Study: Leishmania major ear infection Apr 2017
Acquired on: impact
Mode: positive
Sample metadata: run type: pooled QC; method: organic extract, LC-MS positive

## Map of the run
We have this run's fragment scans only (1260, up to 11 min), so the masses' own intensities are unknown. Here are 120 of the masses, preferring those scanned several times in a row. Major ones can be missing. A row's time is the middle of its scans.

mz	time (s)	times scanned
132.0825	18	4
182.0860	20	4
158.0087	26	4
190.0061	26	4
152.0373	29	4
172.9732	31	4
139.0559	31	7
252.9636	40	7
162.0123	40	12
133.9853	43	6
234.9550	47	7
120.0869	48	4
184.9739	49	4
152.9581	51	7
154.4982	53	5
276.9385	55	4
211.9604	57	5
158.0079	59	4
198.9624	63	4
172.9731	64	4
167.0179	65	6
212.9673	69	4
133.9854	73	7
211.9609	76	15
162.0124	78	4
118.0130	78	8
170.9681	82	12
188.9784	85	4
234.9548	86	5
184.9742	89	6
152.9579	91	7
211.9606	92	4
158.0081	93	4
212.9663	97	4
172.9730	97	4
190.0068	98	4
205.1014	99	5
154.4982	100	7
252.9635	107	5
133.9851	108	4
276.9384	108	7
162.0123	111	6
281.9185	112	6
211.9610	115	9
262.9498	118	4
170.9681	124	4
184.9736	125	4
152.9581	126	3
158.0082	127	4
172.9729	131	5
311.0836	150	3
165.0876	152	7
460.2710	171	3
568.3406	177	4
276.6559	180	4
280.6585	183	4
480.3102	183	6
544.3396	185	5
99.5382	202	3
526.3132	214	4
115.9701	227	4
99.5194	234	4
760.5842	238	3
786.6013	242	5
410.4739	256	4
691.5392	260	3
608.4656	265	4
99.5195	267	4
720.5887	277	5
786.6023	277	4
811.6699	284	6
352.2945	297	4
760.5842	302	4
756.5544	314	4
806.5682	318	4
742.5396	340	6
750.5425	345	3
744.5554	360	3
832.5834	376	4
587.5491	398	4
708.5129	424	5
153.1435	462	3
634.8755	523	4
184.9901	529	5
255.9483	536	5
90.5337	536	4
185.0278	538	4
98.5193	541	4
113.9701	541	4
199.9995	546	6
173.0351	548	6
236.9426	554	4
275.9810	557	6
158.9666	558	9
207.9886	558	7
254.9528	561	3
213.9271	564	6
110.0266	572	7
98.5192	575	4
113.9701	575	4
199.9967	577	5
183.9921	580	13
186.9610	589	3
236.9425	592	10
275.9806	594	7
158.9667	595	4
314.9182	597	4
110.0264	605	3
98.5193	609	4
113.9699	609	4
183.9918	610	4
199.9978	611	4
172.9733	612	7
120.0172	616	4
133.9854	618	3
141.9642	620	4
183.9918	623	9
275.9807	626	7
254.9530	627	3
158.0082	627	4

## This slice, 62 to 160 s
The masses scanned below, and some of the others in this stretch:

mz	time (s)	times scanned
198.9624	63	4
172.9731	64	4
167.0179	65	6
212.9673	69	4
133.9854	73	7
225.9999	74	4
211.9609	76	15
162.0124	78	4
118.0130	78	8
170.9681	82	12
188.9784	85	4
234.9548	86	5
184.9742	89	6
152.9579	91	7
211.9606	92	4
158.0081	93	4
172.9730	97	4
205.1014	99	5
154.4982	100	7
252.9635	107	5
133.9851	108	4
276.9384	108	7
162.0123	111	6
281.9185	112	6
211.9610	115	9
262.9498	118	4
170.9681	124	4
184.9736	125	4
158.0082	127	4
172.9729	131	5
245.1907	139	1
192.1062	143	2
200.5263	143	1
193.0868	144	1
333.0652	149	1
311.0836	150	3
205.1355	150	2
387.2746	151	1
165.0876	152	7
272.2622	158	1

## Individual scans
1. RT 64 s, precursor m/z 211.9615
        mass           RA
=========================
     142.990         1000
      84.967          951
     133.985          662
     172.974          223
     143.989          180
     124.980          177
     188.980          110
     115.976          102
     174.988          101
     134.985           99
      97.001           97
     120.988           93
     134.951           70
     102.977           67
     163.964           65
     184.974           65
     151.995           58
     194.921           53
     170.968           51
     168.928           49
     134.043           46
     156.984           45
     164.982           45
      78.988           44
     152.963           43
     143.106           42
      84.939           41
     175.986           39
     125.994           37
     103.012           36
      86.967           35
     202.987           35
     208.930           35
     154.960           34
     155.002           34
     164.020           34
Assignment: Reads as inorganic or metal-containing ion.

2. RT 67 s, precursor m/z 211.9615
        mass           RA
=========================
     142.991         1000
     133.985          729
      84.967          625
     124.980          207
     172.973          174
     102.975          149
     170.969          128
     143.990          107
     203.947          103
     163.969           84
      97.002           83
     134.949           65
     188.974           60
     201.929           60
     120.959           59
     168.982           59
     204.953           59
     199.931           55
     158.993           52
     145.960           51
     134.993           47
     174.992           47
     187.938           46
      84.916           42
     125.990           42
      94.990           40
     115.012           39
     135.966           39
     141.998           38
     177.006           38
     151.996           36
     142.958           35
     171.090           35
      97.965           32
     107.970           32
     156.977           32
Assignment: Reads as inorganic or metal-containing ion.

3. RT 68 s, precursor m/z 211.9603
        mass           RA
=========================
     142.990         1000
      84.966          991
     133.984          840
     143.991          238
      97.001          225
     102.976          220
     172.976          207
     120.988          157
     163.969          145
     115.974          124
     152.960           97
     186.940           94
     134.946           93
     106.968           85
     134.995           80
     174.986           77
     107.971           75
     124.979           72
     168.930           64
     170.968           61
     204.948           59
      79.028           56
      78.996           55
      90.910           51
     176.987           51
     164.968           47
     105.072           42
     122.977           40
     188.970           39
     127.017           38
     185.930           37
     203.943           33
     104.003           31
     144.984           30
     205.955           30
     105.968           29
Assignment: Reads as inorganic or metal-containing ion.

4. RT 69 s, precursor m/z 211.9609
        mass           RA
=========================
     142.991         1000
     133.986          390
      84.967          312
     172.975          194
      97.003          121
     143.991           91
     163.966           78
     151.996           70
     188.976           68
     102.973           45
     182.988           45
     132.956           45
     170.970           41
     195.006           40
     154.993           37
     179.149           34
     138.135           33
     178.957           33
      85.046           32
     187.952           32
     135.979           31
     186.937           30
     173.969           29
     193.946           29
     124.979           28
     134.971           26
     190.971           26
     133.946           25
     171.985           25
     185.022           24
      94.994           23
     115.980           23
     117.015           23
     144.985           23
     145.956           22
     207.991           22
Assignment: Reads as inorganic or metal-containing ion.

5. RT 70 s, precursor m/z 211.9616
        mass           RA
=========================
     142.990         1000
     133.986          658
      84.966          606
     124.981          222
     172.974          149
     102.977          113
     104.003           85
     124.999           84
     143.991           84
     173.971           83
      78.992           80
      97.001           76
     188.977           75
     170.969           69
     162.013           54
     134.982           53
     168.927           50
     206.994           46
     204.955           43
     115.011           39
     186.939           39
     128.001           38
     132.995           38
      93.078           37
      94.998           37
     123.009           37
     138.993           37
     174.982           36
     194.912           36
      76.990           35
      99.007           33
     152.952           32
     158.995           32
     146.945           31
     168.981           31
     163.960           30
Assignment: Reads as inorganic or metal-containing ion.

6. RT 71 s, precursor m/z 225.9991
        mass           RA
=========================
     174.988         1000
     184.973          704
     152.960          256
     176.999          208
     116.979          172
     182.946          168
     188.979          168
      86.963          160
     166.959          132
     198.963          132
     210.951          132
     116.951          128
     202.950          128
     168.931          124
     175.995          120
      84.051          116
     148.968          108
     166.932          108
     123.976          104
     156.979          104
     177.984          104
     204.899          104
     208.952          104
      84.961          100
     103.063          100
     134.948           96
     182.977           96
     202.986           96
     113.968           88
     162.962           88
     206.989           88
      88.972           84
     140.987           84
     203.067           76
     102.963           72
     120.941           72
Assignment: Ranked ion formulas (unconfirmed): C9H8NO2S2+, score 0.25. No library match.

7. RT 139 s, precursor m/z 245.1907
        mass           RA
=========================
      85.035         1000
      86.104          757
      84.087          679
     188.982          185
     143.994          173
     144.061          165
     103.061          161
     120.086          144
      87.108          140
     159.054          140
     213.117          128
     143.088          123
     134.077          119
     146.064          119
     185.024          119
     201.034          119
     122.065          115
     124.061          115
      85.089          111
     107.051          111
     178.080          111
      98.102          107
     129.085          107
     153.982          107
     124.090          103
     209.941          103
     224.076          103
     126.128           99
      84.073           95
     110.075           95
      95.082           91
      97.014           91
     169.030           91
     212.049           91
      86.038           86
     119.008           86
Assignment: Formula: undetermined. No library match.

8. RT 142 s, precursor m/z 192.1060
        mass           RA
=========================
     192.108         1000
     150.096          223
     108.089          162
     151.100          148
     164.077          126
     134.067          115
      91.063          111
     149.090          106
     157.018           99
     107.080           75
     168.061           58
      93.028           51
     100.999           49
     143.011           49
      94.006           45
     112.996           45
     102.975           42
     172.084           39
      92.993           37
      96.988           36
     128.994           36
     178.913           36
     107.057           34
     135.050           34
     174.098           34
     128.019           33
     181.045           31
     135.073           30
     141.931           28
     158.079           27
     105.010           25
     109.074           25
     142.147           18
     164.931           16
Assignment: Precursor loses C2H4 to 164.077, C2H2O to 150.096. Formula: undetermined. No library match.

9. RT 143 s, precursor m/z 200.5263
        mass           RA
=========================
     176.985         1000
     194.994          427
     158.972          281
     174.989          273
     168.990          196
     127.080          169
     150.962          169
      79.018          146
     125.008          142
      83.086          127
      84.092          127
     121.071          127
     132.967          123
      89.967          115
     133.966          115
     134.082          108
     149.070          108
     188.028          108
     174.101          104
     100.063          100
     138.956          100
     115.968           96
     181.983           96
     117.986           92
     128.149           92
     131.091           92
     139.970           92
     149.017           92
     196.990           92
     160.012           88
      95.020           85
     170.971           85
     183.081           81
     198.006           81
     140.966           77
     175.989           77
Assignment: Formula: undetermined. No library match.

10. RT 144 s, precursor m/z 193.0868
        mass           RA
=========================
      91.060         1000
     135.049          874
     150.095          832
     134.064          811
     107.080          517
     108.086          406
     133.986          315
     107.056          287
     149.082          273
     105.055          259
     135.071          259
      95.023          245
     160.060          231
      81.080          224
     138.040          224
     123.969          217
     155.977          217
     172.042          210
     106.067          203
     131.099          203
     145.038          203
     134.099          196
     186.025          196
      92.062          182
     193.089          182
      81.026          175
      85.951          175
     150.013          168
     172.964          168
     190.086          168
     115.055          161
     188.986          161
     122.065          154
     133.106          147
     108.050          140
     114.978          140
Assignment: Best ion formula, uncertain: C11H13O3+. This spectrum alone may not be enough to confirm it. Some main peaks are unassigned, so the spectrum may be mixed.

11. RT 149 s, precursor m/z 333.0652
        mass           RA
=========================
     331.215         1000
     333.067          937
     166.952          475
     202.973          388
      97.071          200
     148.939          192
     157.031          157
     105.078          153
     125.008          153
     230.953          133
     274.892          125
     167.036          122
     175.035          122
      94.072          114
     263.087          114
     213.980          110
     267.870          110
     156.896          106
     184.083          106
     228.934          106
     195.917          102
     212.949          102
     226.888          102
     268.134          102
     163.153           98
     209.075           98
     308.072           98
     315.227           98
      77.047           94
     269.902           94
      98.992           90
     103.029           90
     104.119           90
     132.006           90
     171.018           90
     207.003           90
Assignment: Best ion formula, uncertain: C12H14N4NaO4S+. This ion alone may not settle the call. Some main peaks are unassigned, so the spectrum may be mixed.

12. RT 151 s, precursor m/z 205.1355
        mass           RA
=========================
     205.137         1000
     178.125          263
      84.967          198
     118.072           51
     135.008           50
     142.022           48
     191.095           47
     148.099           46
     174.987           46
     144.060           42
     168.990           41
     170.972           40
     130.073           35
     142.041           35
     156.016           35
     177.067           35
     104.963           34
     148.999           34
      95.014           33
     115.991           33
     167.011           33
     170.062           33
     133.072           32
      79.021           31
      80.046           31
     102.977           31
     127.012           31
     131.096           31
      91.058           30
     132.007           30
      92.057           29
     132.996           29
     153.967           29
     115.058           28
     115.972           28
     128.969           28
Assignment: Precursor loses HCN to 178.125. Formula: undetermined. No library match.

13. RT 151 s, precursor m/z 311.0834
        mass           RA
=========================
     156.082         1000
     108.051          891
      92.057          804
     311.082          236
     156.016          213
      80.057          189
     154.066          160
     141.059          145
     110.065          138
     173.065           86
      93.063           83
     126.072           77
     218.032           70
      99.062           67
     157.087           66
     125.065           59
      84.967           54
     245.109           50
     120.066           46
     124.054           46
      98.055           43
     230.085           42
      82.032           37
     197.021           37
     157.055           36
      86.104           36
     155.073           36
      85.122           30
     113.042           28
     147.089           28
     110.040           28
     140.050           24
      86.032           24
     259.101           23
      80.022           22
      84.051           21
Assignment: Best ion formula, uncertain: C12H15N4O4S+. A better scan would help confirm this.

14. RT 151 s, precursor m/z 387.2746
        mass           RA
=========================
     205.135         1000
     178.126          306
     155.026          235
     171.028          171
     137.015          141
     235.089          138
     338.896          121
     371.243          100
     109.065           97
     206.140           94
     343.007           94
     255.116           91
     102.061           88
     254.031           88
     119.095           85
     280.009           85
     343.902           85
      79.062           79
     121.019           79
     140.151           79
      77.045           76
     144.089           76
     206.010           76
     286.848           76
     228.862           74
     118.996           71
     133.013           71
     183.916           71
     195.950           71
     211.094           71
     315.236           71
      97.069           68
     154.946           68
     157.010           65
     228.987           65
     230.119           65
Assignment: Best ion formula, uncertain: C20H36N4NaO2+. A better scan would help confirm this.

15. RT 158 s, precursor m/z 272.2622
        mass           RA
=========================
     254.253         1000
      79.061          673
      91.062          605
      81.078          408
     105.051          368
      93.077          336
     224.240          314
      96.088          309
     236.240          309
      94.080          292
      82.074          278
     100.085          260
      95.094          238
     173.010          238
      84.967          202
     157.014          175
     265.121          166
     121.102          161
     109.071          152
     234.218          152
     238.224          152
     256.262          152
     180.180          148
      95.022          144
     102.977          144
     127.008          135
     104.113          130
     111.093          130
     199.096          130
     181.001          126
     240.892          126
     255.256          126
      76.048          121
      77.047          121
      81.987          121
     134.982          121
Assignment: Precursor loses H2O to 254.253. Formula: undetermined. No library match.

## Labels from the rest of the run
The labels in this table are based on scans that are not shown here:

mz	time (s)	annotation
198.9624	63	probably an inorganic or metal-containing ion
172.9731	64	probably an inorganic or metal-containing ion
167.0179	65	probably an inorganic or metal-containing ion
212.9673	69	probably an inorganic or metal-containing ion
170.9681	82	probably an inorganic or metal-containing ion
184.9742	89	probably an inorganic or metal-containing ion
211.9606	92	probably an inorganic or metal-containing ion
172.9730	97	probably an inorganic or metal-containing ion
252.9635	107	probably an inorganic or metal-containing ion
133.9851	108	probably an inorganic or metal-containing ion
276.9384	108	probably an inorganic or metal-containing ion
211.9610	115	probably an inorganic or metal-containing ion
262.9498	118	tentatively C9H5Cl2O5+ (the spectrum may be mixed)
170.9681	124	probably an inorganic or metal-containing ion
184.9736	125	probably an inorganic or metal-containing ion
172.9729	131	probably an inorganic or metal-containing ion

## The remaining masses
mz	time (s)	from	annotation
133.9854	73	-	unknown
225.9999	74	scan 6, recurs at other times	unknown (perhaps background, or a peak's tail)
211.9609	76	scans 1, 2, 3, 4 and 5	probably an inorganic or metal-containing ion
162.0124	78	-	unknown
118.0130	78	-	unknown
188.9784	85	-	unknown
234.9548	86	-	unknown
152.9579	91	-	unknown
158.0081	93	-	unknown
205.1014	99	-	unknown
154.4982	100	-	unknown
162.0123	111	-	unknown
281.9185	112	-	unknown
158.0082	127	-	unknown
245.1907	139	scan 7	unknown
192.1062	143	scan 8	unknown
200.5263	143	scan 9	unknown
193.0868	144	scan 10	tentatively C11H13O3+ (the spectrum may be mixed)
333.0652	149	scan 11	tentatively C12H14N4NaO4S+ (the spectrum may be mixed)
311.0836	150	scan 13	tentatively C12H15N4O4S+
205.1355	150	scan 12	unknown
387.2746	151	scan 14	tentatively C20H36N4NaO2+
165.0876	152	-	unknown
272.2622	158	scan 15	unknown